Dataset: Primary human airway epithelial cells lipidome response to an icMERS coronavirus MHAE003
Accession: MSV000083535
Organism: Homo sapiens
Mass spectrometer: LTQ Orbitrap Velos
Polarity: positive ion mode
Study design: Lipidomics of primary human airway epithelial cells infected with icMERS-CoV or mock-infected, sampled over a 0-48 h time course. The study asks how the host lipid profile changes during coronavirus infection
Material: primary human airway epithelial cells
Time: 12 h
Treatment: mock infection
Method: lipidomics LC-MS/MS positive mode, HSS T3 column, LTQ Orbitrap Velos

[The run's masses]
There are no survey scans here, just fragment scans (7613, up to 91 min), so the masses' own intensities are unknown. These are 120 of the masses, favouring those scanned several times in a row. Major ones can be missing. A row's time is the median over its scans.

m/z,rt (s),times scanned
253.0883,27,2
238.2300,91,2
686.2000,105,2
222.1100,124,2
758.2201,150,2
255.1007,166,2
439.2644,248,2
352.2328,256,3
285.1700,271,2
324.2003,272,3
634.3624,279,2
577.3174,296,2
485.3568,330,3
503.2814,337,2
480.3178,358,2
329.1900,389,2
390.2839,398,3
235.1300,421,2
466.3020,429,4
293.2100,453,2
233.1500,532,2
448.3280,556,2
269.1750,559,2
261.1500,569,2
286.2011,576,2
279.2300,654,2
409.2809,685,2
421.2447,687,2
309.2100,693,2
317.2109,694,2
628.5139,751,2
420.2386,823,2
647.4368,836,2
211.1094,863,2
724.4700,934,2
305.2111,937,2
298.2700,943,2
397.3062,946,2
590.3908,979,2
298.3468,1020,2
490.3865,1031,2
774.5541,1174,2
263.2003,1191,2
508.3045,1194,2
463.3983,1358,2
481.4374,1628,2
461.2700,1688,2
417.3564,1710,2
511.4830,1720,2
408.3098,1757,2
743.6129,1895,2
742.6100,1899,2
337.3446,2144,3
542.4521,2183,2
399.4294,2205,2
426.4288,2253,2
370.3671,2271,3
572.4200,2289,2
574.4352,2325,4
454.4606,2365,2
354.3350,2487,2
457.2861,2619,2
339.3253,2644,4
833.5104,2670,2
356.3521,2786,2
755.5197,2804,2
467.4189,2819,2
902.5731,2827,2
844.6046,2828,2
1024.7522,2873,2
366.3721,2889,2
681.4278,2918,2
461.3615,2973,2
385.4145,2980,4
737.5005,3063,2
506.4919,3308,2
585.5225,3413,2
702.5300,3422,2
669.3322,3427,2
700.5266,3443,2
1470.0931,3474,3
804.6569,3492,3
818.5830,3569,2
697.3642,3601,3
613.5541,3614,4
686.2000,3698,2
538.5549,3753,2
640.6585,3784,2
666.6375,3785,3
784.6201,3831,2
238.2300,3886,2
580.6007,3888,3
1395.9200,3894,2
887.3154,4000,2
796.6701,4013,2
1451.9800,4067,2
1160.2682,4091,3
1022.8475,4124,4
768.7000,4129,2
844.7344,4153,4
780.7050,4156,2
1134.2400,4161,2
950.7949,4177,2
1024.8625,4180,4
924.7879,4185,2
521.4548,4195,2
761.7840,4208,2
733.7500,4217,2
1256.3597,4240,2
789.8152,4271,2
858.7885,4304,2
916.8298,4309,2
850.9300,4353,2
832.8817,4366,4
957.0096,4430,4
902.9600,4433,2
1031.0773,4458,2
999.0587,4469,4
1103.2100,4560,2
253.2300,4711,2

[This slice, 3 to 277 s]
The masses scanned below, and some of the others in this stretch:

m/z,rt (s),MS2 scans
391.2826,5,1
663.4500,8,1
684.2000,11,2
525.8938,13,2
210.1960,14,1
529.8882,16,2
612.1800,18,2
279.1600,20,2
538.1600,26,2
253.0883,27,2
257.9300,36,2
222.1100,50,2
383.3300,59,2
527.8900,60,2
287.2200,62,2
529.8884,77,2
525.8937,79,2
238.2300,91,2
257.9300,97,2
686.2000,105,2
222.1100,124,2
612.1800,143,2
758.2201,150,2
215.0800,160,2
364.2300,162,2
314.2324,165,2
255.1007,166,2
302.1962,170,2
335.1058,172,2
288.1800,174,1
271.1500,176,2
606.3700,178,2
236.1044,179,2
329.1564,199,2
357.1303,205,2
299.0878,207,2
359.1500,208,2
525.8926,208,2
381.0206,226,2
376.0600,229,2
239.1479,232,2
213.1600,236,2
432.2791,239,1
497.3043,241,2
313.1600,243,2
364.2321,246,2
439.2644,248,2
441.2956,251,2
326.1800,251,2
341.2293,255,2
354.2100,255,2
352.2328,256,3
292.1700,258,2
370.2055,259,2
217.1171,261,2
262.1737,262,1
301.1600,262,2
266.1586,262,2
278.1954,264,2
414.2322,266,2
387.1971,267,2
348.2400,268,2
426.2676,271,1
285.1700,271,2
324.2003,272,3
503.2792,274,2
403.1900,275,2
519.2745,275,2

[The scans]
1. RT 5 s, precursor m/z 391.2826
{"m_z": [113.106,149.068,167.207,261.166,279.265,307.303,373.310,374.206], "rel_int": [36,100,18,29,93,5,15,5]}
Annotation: Tentative composition C24H39O4+. A better scan would help confirm this. Some main peaks are unassigned, so the spectrum may be mixed.

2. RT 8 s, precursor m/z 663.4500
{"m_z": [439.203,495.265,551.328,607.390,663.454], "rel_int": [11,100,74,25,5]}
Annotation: [M+H]+ of C42H63O4P, probably Tris(2,4-di-tert-butylphenyl)phosphate, CC(C)(C)c1ccc(OP(=O)(Oc2ccc(C(C)(C)C)cc2C(C)(C)C)Oc2ccc(C(C)(C)C)cc2C(C)(C)C)c(C(C)(C)C)c1. Estimated probability 0.80. Likely class: Organic phosphoric acids and derivatives.
Ranked candidates for C42H63O4P [M+H]+:
Tris(2,4-di-tert-butylphenyl)phosphate, CC(C)(C)c1ccc(OP(=O)(Oc2ccc(C(C)(C)C)cc2C(C)(C)C)Oc2ccc(C(C)(C)C)cc2C(C)(C)C)c(C(C)(C)C)c1, p=0.80
tris(3,5-ditert-butylphenyl) phosphate, CC(C)(C)c1cc(OP(=O)(Oc2cc(C(C)(C)C)cc(C(C)(C)C)c2)Oc2cc(C(C)(C)C)cc(C(C)(C)C)c2)cc(C(C)(C)C)c1, p=0.04
none of these, p=0.16
Annotated peaks:
663.454 precursor
607.390 C38H56O4P+ loss of C4H8
551.328 C34H48O4P+
495.265 C30H40O4P+
439.203 C26H32O4P+

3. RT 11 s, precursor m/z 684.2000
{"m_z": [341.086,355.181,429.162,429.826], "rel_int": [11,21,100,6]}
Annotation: Likely siloxane background ion. A better scan would help confirm this. Estimated probability 0.93.

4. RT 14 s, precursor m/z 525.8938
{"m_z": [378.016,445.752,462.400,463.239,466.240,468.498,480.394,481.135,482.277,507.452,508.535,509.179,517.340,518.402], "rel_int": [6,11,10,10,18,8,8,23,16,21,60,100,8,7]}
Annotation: Likely inorganic or metal-containing ion. A better scan would help confirm this. Estimated probability 0.78.

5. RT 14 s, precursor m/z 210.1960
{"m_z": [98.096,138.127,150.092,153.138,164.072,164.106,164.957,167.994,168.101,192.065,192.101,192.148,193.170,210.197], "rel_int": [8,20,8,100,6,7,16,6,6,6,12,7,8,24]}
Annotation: C12H24N3+; most likely C12H23N3 as [M+H]+. No structure assigned. A better scan would help confirm this. Estimated probability 0.79.
Annotated peaks:
210.197 precursor
193.170 C12H21N2+ loss of NH3
153.138 C9H17N2+ loss of C3H7N
138.127 C9H16N+ loss of C3H8N2
98.096 C6H12N+

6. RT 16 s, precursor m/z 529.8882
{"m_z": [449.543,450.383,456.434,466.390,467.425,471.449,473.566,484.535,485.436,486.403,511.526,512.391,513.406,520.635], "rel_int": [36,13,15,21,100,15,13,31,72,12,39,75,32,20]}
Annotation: Likely inorganic or metal-containing ion. A better scan would help confirm this. Estimated probability 0.78.

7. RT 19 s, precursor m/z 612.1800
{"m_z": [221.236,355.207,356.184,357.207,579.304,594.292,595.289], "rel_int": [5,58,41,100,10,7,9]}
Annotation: Likely siloxane background ion. A better scan would help confirm this. Estimated probability 0.72.

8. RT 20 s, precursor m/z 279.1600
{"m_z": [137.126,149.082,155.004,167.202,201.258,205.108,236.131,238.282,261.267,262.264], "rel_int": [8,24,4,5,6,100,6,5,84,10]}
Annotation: Tentative composition C16H23O4+. A better scan would help confirm this. Some main peaks are unassigned, so the spectrum may be mixed.

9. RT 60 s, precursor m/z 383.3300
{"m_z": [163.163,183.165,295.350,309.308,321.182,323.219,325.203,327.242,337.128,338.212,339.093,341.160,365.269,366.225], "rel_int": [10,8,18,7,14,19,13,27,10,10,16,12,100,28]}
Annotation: Tentative composition C27H43O+. A better scan would help confirm this. Some main peaks are unassigned, so the spectrum may be mixed.

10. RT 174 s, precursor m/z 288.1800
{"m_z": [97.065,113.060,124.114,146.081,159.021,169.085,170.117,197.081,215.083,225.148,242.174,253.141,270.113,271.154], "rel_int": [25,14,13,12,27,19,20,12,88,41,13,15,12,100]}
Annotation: The ion is C14H26NO5+. Estimated probability 0.98.
Annotated peaks:
271.154 C14H23O5+ loss of NH3
253.141 C14H21O4+ loss of H2O + NH3
242.174 C13H24NO3+ loss of CH2O2
225.148 C13H21O3+ loss of CH5NO2
170.117 C9H16NO2+
169.085 C9H13O3+
146.081 C6H12NO3+
113.060 C6H9O2+
97.065 C6H9O+

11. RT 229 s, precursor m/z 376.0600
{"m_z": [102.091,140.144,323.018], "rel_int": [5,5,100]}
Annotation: Candidate ion formulas, none certain: C16H14N3O6S+ 0.13.

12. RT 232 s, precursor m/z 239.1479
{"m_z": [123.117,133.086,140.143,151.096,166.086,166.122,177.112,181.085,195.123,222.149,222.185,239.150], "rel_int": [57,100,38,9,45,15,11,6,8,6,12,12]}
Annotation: [M+H]+ of C10H22O6, probably pentaethylene glycol, OCCOCCOCCOCCOCCO. Estimated probability 0.76. Likely class: Organooxygen compounds.
Ranked candidates for C10H22O6 [M+H]+:
pentaethylene glycol, OCCOCCOCCOCCOCCO, p=0.76
none of these, p=0.24
Annotated peaks:
239.150 precursor
195.123 C8H19O5+ loss of C2H4O
177.112 C8H17O4+ (piece *CCOCCOCCOCCO)
151.096 C6H15O4+ (piece *OCCOCCOCCO)
133.086 C6H13O3+ (piece *CCOCCOCCO)
123.117 C9H15+

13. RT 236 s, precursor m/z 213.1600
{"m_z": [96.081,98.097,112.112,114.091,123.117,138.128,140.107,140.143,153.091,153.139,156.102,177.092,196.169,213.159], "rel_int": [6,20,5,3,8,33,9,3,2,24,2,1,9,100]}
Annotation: Tentative composition C11H21N2O2+. Estimated probability 0.73.
Annotated peaks:
213.159 precursor
156.102 C8H14NO2+ loss of C3H7N
153.139 C9H17N2+ loss of C2H4O2
153.091 C9H13O2+ loss of C2H8N2
140.143 C9H18N+ loss of C2H3NO2
140.107 C8H14NO+ loss of C3H7NO
138.128 C9H16N+ loss of C2H5NO2
123.117 C9H15+ loss of C2H6N2O2
114.091 C6H12NO+ loss of C5H9NO
112.112 C7H14N+
98.097 C6H12N+
96.081 C6H10N+

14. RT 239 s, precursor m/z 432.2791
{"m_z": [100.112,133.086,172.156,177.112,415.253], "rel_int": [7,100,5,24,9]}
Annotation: Best structure, with high confidence: Nonaethylene glycol, OCCOCCOCCOCCOCCOCCOCCOCCOCCO (C18H38O10, [M+NH4]+). Estimated probability 0.91. Likely class: Organooxygen compounds.
Ranked candidates for C18H38O10 [M+NH4]+:
Nonaethylene glycol, OCCOCCOCCOCCOCCOCCOCCOCCOCCO, p=0.91
none of these, p=0.09
Annotated peaks:
415.253 C18H39O10+ loss of NH3
177.112 C8H17O4+ (piece *CCOCCOCCOCCO)
133.086 C6H13O3+ (piece *CCOCCOCCO)

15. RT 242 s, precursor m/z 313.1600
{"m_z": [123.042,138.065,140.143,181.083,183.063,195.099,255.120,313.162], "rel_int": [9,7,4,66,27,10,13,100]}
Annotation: C14H26NaO6+; most likely C14H26O6 as [M+Na]+. No structure assigned. Estimated probability 0.87.
Annotated peaks:
313.162 precursor
255.120 C11H20NaO5+ loss of C3H6O
195.099 C9H16NaO3+
183.063 C7H12NaO4+
181.083 C8H14NaO3+
123.042 C5H8NaO2+

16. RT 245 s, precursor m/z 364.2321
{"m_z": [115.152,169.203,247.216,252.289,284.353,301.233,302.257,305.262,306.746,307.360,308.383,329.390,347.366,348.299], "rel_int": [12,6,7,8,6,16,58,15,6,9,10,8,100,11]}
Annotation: Tentative composition C17H34NO7+. A better scan would help confirm this. Some main peaks are unassigned, so the spectrum may be mixed.

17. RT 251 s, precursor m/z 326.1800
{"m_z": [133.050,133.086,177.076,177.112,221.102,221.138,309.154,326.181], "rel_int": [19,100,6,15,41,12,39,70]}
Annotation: [M+NH4]+ of C13H24O8; best candidate, uncertain: 1,3,6,9,12,15,18-heptaoxacycloicosan-2-one, O=C1OCCOCCOCCOCCOCCOCCO1. Estimated probability 0.70.
Ranked candidates for C13H24O8 [M+NH4]+:
1,3,6,9,12,15,18-heptaoxacycloicosan-2-one, O=C1OCCOCCOCCOCCOCCOCCO1, p=0.70
1,4,7,10,13,16-hexaoxacyclooctadecane-2-carboxylic acid, O=C(O)C1COCCOCCOCCOCCOCCO1, p=0.05
none of these, p=0.25
Annotated peaks:
326.181 precursor
309.154 C13H25O8+ loss of NH3
221.138 C10H21O5+
221.102 C9H17O6+
177.112 C8H17O4+
177.076 C7H13O5+
133.086 C6H13O3+
133.050 C5H9O4+

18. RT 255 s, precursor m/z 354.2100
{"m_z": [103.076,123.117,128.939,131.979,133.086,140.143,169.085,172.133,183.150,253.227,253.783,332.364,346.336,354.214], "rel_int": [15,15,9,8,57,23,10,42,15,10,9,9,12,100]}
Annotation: Candidate ion formulas, none certain: C15H32NO8+ 0.19; C19H32NO3S+ 0.12. Fragments with one fitting formula: 140.143 C9H18N+, 123.117 C9H15+.

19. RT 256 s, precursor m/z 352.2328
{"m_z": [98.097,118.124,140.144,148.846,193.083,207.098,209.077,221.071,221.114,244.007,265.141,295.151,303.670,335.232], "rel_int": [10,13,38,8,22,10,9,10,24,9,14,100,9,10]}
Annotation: The ion is C16H34NO7+. A better scan would help confirm this. Some main peaks are unassigned, so the spectrum may be mixed.

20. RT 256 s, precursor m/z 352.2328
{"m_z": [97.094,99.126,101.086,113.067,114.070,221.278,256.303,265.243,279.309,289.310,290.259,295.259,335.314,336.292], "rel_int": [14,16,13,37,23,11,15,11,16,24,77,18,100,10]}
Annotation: The ion is C16H34NO7+. A better scan would help confirm this. Some main peaks are unassigned, so the spectrum may be mixed.

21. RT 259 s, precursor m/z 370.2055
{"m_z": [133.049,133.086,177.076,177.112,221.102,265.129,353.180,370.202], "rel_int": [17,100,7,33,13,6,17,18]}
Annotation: Candidate ion formulas, none certain: C15H32NO9+ 0.75. The first would be C15H28O9 as [M+NH4]+. Under C15H32NO9+: peaks explained: 353.180 C15H29O9+, 265.129 C11H21O7+, 221.102 C9H17O6+, 177.112 C8H17O4+, 177.076 C7H13O5+, 133.086 C6H13O3+, 133.049 C5H9O4+. Mass differences fit NH3 to 353.180.

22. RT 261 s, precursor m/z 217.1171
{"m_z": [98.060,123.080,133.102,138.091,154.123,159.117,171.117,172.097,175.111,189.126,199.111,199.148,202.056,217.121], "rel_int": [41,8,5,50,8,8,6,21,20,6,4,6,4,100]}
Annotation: Candidate ion formulas, none certain: C9H17N2O4+ 0.26. Mass differences fit CH3NO to 172.097.

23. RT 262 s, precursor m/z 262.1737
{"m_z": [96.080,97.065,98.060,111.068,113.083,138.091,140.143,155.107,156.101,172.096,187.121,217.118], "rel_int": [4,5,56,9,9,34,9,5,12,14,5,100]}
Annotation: Mass differences fit C2H7N to 217.118.

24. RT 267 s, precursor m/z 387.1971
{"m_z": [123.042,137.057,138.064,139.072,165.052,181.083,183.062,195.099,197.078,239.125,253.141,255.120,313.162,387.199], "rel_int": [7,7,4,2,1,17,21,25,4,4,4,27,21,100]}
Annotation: C17H32NaO8+; most likely C17H32O8 as [M+Na]+. No structure assigned. Estimated probability 0.86.
Annotated peaks:
387.199 precursor
313.162 C14H26NaO6+ loss of C3H6O2
255.120 C11H20NaO5+
253.141 C12H22NaO4+
239.125 C11H20NaO4+
197.078 C8H14NaO4+
195.099 C9H16NaO3+
183.062 C7H12NaO4+
181.083 C8H14NaO3+
165.052 C7H10NaO3+
139.072 C6H12NaO2+
137.057 C6H10NaO2+
123.042 C5H8NaO2+

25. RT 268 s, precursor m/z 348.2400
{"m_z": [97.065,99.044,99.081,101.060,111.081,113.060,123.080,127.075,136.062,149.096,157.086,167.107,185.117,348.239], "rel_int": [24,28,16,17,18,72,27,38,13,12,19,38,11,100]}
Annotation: Tentative composition C17H34NO6+. Estimated probability 0.78.
Annotated peaks:
348.239 precursor
185.117 C10H17O3+
167.107 C10H15O2+
157.086 C8H13O3+
149.096 C10H13O+
127.075 C7H11O2+
123.080 C8H11O+
113.060 C6H9O2+
111.081 C7H11O+
101.060 C5H9O2+
99.081 C6H11O+
99.044 C5H7O2+
97.065 C6H9O+

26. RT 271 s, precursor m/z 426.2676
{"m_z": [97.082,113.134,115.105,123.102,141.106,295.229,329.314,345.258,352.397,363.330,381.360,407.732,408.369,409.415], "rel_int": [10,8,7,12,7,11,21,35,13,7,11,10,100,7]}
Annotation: Tentative composition C19H40NO9+. A better scan would help confirm this. Some main peaks are unassigned, so the spectrum may be mixed.

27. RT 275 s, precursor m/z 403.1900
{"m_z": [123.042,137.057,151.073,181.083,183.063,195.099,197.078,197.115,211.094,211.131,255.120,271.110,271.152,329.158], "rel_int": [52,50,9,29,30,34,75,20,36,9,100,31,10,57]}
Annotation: C17H32NaO9+; most likely C17H32O9 as [M+Na]+. No structure assigned. Estimated probability 0.77.
Annotated peaks:
271.152 C12H24NaO5+
255.120 C11H20NaO5+
211.131 C10H20NaO3+
211.094 C9H16NaO4+
197.115 C9H18NaO3+
197.078 C8H14NaO4+
195.099 C9H16NaO3+
183.063 C7H12NaO4+
181.083 C8H14NaO3+
151.073 C7H12NaO2+
137.057 C6H10NaO2+
123.042 C5H8NaO2+

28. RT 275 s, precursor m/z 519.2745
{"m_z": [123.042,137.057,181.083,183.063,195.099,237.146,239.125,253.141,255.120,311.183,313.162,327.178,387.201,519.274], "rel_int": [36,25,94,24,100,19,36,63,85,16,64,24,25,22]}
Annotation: Candidate ion formulas, none certain: C23H44NaO11+ 0.10.

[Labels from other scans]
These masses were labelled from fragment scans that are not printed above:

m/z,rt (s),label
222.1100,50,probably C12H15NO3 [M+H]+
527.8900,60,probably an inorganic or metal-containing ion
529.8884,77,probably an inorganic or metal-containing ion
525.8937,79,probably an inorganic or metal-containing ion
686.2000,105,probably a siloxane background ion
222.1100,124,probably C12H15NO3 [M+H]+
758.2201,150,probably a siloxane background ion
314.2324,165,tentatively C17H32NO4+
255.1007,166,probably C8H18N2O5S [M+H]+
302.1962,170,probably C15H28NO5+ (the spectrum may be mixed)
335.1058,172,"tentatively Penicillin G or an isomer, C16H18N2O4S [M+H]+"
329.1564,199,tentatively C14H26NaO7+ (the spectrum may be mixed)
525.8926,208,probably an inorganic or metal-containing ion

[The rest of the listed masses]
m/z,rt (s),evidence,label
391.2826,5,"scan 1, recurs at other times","tentatively C24H39O4+ (the spectrum may be mixed) (perhaps background, or a peak's tail)"
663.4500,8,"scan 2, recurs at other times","likely Tris(2,4-di-tert-butylphenyl)phosphate, C42H63O4P [M+H]+, usually a lab contaminant (perhaps background, or a peak's tail)"
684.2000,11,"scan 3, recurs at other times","probably a siloxane background ion (perhaps background, or a peak's tail)"
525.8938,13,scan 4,probably an inorganic or metal-containing ion
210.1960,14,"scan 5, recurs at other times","probably C12H23N3 [M+H]+ (perhaps background, or a peak's tail)"
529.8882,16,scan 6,probably an inorganic or metal-containing ion
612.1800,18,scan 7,probably a siloxane background ion
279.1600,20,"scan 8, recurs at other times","tentatively C16H23O4+ (the spectrum may be mixed) (perhaps background, or a peak's tail)"
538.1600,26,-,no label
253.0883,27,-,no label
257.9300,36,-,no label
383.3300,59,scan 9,tentatively C27H43O+ (the spectrum may be mixed)
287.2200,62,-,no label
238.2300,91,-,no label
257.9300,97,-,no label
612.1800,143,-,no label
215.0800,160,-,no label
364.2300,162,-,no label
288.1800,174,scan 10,C14H26NO5+
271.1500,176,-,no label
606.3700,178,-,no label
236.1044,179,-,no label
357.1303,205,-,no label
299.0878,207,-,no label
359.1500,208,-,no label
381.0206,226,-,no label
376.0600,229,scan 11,no label
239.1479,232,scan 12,"likely pentaethylene glycol, C10H22O6 [M+H]+, usually a lab contaminant"
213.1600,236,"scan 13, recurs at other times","tentatively C11H21N2O2+ (perhaps background, or a peak's tail)"
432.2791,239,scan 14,"Nonaethylene glycol, C18H38O10 [M+NH4]+, usually a lab contaminant"
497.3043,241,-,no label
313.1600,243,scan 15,probably C14H26O6 [M+Na]+
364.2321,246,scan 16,tentatively C17H34NO7+ (the spectrum may be mixed)
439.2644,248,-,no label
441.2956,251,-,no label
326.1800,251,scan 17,"tentatively 1,3,6,9,12,15,18-heptaoxacycloicosan-2-one, C13H24O8 [M+NH4]+, usually a lab contaminant"
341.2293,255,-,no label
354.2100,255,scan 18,no label
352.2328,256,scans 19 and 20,probably C16H34NO7+ (the spectrum may be mixed)
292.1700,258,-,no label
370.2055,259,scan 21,no label
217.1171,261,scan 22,no label
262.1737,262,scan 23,no label
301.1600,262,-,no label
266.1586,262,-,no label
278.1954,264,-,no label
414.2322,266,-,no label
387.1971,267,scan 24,probably C17H32O8 [M+Na]+
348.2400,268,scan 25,tentatively C17H34NO6+
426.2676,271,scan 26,tentatively C19H40NO9+ (the spectrum may be mixed)
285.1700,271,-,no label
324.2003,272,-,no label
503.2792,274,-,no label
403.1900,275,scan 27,probably C17H32O9 [M+Na]+
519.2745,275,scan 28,no label